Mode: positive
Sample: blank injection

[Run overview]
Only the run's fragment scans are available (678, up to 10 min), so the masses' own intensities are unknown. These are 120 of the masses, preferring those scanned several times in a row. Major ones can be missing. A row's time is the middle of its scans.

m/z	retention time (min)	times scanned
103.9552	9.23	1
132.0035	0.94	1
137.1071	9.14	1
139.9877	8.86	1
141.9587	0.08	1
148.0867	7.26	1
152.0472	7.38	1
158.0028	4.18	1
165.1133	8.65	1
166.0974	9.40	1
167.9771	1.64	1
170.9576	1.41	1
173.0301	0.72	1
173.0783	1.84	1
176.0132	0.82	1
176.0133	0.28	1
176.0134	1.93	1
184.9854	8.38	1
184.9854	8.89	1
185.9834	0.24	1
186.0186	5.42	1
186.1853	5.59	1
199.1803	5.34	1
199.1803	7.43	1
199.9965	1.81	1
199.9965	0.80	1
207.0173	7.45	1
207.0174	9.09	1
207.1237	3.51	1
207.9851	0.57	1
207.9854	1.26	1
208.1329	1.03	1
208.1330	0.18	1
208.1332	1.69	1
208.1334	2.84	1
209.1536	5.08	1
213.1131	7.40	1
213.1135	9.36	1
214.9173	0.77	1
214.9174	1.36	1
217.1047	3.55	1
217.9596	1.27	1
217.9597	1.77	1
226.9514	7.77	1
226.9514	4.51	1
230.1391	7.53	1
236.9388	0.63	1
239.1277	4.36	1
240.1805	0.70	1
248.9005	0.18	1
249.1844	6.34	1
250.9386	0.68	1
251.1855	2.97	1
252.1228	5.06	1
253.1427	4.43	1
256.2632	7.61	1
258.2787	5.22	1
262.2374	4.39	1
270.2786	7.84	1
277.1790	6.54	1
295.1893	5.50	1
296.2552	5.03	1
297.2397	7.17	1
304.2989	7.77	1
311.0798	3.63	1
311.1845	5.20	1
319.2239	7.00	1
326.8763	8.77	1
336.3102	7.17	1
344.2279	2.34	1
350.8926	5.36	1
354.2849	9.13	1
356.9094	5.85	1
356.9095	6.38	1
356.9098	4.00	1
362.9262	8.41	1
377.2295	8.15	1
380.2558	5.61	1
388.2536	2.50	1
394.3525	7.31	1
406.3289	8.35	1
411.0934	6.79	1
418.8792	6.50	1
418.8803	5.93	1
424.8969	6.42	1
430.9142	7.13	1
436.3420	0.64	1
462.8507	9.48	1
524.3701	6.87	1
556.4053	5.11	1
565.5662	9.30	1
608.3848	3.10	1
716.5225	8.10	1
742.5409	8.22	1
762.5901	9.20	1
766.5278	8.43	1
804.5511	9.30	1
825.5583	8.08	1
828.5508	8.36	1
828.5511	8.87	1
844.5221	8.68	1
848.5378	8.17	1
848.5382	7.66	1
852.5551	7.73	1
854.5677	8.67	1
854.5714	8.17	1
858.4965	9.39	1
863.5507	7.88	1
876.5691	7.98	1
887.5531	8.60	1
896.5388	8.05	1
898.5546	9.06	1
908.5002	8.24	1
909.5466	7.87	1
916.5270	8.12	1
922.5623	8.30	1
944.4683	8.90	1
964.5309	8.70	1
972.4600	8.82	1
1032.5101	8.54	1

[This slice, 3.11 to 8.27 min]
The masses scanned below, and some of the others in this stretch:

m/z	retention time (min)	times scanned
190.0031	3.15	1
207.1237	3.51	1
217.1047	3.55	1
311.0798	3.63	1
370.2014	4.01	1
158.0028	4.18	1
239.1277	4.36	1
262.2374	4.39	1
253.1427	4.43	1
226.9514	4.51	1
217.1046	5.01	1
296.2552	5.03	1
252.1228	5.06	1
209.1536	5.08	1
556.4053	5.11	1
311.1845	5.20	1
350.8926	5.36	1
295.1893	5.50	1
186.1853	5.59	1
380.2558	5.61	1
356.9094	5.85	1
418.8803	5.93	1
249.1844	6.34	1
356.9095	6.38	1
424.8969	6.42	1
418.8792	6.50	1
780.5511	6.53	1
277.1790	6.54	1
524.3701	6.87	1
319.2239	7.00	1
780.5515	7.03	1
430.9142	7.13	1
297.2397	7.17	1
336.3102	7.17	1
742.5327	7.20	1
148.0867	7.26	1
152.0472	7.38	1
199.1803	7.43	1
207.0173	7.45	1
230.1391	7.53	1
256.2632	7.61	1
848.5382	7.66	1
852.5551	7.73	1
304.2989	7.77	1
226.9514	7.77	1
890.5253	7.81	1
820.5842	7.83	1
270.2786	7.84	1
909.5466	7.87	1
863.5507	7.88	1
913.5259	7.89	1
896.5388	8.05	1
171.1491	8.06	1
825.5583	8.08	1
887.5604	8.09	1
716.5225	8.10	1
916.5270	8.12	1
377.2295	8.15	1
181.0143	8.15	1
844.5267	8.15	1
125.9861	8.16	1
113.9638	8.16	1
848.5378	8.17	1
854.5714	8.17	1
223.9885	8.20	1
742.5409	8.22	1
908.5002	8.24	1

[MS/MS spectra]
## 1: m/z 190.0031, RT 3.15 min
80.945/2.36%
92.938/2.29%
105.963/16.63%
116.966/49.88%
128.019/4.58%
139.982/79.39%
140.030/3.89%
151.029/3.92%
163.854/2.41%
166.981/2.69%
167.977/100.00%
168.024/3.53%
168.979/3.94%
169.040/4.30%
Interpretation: Reads as inorganic or metal-containing ion.

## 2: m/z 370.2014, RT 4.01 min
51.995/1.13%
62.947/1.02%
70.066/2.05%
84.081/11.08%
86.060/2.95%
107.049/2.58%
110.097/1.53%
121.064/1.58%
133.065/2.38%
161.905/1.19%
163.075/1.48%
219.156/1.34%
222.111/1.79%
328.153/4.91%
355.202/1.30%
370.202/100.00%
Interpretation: Best ion formula, uncertain: C22H28NO4+.
Peak formulas, by exact mass:
m/z 370.202 C22H28NO4+ (precursor)
m/z 328.153 C19H22NO4+ (C3H6 lost)
m/z 163.075 C10H11O2+
m/z 133.065 C9H9O+
m/z 121.064 C8H9O+
m/z 110.097 C7H12N+
m/z 107.049 C7H7O+
m/z 86.060 C4H8NO+
m/z 84.081 C5H10N+
m/z 70.066 C4H8N+
m/z 51.995 C3O+•

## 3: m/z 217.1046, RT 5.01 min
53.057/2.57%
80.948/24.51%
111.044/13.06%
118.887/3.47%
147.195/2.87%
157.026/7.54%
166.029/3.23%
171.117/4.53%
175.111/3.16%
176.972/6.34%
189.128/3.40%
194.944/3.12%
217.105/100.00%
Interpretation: No confident match or formula.

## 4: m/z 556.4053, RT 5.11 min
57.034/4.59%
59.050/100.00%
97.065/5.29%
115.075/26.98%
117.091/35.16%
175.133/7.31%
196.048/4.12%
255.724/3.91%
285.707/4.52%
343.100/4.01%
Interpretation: C27H58NO10+; most likely C27H54O10 as [M+NH4]+. No structure assigned. Likely class: Organooxygen compounds.
Possible structures for C27H54O10 [M+NH4]+ (probability):
0.11 CC(O)COC(C)COC(C)COC(C)COC(C)COC(C)COC(C)COC(C)COCC1CO1 (in silico)
0.03 CC(CO)OCC(C)OCC(C)OCC(C)OCC(C)OCC(C)OCC(C)OCC(C)OCC1CO1 (in silico)
0.86 other
Peak formulas, by exact mass:
m/z 175.133 C9H19O3+
m/z 117.091 C6H13O2+
m/z 115.075 C6H11O2+
m/z 97.065 C6H9O+
m/z 59.050 C3H7O+
m/z 57.034 C3H5O+

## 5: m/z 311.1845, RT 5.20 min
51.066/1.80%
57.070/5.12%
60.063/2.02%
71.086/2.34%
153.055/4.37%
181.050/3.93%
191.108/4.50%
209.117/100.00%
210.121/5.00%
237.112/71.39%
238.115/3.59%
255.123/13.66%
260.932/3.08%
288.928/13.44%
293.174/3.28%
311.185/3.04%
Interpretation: Best ion formula, uncertain: C17H27O5+.
Peak formulas, by exact mass:
m/z 311.185 C17H27O5+ (precursor)
m/z 255.123 C13H19O5+ (C4H8 lost)
m/z 237.112 C13H17O4+ (C4H10O lost)
m/z 209.117 C12H17O3+ (C5H10O2 lost)
m/z 153.055 C8H9O3+ (C9H18O2 lost)
m/z 57.070 C4H9+

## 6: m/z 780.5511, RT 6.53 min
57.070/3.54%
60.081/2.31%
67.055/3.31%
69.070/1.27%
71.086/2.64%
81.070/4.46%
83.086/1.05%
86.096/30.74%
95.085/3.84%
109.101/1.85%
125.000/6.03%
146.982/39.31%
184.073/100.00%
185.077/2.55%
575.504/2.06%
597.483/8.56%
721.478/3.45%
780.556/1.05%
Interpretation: Composition C42H80NNaO8P+; not identified further. Likely class: Glycerophospholipids.
Peak formulas, by exact mass:
m/z 780.556 C42H80NNaO8P+ (precursor)
m/z 146.982 C2H5NaO4P+
m/z 86.096 C5H12N+
m/z 81.070 C6H9+

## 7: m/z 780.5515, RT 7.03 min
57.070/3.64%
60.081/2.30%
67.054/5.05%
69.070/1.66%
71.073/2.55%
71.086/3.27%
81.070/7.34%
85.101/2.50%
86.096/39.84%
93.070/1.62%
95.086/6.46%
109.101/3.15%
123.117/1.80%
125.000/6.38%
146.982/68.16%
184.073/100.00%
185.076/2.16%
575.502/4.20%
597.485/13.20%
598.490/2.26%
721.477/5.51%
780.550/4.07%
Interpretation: Composition C42H80NNaO8P+; not identified further. Likely class: Glycerophospholipids.
Peak formulas, by exact mass:
m/z 780.550 C42H80NNaO8P+ (precursor)
m/z 721.477 C39H71NaO8P+ (C3H9N lost)
m/z 146.982 C2H5NaO4P+
m/z 95.086 C7H11+
m/z 86.096 C5H12N+
m/z 81.070 C6H9+
m/z 67.054 C5H7+

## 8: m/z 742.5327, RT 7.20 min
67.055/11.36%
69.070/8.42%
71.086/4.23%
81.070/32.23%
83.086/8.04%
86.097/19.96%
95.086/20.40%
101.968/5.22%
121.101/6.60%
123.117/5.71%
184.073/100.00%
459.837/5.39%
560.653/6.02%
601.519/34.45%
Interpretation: Composition C41H77NO8P+; not identified further. Likely class: Glycerophospholipids.
Peak formulas, by exact mass:
m/z 601.519 C39H69O4+ (C2H8NO4P lost)
m/z 184.073 C5H15NO4P+
m/z 123.117 C9H15+
m/z 121.101 C9H13+
m/z 95.086 C7H11+
m/z 86.097 C5H12N+
m/z 83.086 C6H11+
m/z 81.070 C6H9+
m/z 71.086 C5H11+
m/z 69.070 C5H9+
m/z 67.055 C5H7+

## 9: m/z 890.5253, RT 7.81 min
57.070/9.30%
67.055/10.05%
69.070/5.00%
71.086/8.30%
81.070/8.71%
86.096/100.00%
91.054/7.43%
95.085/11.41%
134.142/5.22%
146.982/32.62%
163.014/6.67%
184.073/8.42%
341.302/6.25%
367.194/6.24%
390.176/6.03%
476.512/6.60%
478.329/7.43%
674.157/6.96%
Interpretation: Unknown.

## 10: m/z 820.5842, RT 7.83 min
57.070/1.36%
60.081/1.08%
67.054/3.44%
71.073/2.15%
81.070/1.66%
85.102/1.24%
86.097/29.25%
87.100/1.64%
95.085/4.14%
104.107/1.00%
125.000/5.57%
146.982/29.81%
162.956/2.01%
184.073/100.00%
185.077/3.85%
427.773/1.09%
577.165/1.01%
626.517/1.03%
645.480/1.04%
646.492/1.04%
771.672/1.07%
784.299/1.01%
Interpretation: C47H83NO8P+; most likely C47H82NO8P as [M+H]+. No structure assigned. Likely class: Glycerophospholipids.
Peak formulas, by exact mass:
m/z 184.073 C5H15NO4P+
m/z 125.000 C2H6O4P+
m/z 95.085 C7H11+
m/z 86.097 C5H12N+

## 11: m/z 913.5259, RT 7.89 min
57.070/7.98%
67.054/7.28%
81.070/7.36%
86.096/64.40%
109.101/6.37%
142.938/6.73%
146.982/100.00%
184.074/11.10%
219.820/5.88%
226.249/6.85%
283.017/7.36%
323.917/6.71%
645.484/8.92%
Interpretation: Unassigned.

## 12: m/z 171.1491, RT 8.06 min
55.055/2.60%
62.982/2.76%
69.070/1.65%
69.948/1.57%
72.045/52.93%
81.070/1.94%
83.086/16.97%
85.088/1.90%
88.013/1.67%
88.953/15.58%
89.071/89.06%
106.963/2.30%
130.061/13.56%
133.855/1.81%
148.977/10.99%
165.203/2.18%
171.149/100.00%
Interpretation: C9H19N2O+; most likely C9H18N2O as [M+H]+. No structure assigned.
Possible structures for C9H18N2O [M+H]+ (probability):
0.27 3-Cyclohexyl-1,1-dimethylurea, CN(C)C(=O)NC1CCCCC1
0.73 other
Peak formulas, by exact mass:
m/z 171.149 C9H19N2O+ (precursor)
m/z 89.071 C3H9N2O+ (C6H10 lost)
m/z 83.086 C6H11+ (C3H8N2O lost)
m/z 72.045 C3H6NO+ (C6H13N lost)

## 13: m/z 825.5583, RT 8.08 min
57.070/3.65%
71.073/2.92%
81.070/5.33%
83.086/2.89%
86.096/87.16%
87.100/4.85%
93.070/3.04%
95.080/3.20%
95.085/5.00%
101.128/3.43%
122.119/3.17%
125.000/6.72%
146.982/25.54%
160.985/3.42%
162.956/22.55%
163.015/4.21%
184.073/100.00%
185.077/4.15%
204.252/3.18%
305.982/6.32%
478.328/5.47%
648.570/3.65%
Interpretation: Not annotated.

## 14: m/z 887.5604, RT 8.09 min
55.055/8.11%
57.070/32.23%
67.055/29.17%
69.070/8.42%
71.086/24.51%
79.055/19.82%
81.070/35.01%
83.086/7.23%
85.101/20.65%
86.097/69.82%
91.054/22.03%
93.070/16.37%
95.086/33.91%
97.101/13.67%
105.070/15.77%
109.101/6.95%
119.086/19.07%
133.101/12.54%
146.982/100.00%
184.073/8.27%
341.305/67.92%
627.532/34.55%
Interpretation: No confident match or formula.

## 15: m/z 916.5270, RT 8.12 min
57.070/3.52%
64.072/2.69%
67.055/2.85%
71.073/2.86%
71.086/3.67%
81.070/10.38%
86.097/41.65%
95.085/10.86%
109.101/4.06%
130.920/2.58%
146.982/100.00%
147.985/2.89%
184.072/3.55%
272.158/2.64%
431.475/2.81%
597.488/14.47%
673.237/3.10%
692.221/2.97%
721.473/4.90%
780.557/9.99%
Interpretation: Unassigned.

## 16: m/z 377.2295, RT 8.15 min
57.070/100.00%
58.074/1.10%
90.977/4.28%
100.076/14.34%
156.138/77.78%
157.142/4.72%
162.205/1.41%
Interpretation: No annotation.

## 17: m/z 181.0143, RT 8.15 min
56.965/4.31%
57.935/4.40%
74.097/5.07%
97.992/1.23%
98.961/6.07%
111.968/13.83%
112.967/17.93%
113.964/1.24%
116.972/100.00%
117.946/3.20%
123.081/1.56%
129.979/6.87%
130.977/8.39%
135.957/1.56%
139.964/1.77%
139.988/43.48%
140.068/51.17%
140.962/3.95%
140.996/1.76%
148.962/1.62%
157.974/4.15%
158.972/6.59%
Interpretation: Reads as inorganic or metal-containing ion.

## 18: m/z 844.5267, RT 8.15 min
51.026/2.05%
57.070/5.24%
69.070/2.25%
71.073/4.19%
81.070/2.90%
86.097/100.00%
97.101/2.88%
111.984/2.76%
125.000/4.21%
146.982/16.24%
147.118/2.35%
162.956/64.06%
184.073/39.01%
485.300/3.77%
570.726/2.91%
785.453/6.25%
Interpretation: Unknown.

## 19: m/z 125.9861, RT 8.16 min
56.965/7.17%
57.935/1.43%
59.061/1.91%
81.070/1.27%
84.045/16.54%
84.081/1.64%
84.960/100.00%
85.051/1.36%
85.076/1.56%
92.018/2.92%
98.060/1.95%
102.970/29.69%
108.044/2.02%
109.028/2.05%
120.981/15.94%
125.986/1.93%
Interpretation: Probably not a sample metabolite as such: calcium adduct ion, CaC3H4NO2+.

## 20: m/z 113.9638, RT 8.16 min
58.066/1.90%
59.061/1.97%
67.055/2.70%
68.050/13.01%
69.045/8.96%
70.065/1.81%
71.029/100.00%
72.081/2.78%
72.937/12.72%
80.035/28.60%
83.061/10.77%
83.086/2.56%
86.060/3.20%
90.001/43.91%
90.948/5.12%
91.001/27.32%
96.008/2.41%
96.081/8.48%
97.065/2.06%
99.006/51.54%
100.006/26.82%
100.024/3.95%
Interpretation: Probably not a sample metabolite as such: iron adduct ion, FeC2H4NO+. A better scan would help confirm this.

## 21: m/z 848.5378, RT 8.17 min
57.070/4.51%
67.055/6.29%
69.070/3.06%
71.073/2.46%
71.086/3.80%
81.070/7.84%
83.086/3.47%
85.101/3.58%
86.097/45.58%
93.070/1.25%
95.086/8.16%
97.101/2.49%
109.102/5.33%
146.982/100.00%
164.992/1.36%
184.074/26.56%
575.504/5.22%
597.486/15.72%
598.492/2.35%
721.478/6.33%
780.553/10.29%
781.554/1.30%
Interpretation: Best ion formula, uncertain: C45H80NNaO10P+. Another ion of the same compound would help confirm this.
Peak formulas, by exact mass:
m/z 575.504 C37H67O4+
m/z 146.982 C2H5NaO4P+
m/z 109.102 C8H13+
m/z 95.086 C7H11+
m/z 86.097 C5H12N+
m/z 81.070 C6H9+
m/z 67.055 C5H7+
m/z 57.070 C4H9+

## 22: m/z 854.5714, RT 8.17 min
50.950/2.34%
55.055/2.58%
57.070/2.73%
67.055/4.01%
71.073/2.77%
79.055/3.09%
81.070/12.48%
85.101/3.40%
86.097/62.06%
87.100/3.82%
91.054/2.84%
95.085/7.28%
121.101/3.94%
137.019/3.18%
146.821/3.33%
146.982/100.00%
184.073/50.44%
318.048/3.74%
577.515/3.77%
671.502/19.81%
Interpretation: Tentatively the lipid PC 40:7 (C48H82NO8P, [M+Na]+).
Peak formulas, by exact mass:
m/z 146.982 C2H5NaO4P+
m/z 95.085 C7H11+
m/z 86.097 C5H12N+
m/z 81.070 C6H9+
m/z 67.055 C5H7+

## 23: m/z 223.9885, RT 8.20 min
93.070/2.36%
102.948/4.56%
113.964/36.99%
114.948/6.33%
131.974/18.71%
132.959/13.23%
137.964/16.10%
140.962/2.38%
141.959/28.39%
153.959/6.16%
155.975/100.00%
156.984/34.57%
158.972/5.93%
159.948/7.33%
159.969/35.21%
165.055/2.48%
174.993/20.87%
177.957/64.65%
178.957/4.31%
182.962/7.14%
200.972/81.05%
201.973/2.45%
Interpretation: Reads as inorganic or metal-containing ion.

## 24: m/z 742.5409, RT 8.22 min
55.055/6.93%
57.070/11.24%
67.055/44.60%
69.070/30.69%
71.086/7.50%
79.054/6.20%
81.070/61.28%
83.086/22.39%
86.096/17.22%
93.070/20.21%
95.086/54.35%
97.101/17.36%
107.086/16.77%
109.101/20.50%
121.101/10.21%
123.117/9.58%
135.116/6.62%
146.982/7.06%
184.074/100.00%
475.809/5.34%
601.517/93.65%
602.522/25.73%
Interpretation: Composition C41H77NO8P+; not identified further. Likely class: Glycerophospholipids.
Peak formulas, by exact mass:
m/z 601.517 C39H69O4+ (C2H8NO4P lost)
m/z 184.074 C5H15NO4P+
m/z 135.116 C10H15+
m/z 123.117 C9H15+
m/z 121.101 C9H13+
m/z 109.101 C8H13+
m/z 107.086 C8H11+
m/z 97.101 C7H13+
m/z 95.086 C7H11+
m/z 93.070 C7H9+
m/z 86.096 C5H12N+
m/z 83.086 C6H11+
m/z 81.070 C6H9+
m/z 79.054 C6H7+
m/z 71.086 C5H11+
m/z 69.070 C5H9+
m/z 67.055 C5H7+
m/z 57.070 C4H9+
m/z 55.055 C4H7+

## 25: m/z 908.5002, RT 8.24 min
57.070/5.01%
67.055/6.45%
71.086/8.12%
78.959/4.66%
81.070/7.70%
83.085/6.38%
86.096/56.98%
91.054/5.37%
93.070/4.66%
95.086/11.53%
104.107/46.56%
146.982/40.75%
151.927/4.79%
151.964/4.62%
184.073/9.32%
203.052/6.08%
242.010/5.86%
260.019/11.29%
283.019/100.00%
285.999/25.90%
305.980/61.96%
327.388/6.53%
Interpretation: Unassigned.

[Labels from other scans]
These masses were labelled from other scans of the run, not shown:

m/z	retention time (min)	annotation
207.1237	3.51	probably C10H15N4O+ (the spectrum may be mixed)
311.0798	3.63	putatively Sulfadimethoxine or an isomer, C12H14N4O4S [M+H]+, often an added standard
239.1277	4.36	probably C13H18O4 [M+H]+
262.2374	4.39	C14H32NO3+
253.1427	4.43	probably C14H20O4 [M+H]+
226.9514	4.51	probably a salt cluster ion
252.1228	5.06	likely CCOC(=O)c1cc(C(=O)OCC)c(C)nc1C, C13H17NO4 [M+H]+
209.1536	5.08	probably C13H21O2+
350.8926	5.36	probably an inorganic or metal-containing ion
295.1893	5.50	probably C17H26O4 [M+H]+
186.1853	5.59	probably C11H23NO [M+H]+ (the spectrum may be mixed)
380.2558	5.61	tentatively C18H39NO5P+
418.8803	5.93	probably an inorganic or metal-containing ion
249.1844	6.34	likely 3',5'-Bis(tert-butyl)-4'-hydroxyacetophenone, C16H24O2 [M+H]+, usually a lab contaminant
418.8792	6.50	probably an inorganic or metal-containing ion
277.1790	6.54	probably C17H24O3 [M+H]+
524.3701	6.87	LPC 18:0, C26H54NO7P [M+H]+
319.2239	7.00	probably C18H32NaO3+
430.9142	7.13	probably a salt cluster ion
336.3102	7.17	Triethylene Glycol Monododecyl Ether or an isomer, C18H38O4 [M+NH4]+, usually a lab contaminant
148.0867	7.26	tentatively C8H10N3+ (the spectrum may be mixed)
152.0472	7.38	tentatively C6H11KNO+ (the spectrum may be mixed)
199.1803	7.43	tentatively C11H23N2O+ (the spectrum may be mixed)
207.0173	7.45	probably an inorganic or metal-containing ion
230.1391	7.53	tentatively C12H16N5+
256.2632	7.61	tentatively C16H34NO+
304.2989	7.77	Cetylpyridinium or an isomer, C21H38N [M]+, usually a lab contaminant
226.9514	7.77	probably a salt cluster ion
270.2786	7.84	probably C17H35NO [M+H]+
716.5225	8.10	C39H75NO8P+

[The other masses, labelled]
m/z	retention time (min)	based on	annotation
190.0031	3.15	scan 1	probably an inorganic or metal-containing ion
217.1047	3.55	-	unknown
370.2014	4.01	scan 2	tentatively C22H28NO4+
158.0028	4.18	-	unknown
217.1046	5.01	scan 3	unknown
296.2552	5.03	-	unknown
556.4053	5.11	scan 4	probably C27H54O10 [M+NH4]+
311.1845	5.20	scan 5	tentatively C17H27O5+
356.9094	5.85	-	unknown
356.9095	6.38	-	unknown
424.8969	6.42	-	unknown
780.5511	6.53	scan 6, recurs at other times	C42H80NNaO8P+ (perhaps background, or a peak's tail)
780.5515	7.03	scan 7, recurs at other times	C42H80NNaO8P+ (perhaps background, or a peak's tail)
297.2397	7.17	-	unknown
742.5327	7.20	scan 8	C41H77NO8P+
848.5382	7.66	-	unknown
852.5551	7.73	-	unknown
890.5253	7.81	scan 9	unknown
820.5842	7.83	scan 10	probably C47H82NO8P [M+H]+
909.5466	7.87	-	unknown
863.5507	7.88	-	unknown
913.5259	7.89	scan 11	unknown
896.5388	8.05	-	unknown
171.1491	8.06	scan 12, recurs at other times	probably C9H18N2O [M+H]+ (perhaps background, or a peak's tail)
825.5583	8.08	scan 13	unknown
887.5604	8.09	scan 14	unknown
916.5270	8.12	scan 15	unknown
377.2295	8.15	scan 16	unknown
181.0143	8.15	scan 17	probably an inorganic or metal-containing ion
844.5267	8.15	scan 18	unknown
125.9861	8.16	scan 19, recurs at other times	probably a calcium adduct ion (perhaps background, or a peak's tail)
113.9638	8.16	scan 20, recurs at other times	probably an iron adduct ion (perhaps background, or a peak's tail)
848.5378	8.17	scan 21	tentatively C45H80NNaO10P+
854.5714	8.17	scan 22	tentatively PC 40:7, C48H82NO8P [M+Na]+
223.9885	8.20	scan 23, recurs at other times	probably an inorganic or metal-containing ion (perhaps background, or a peak's tail)
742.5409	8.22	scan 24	C41H77NO8P+
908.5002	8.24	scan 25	unknown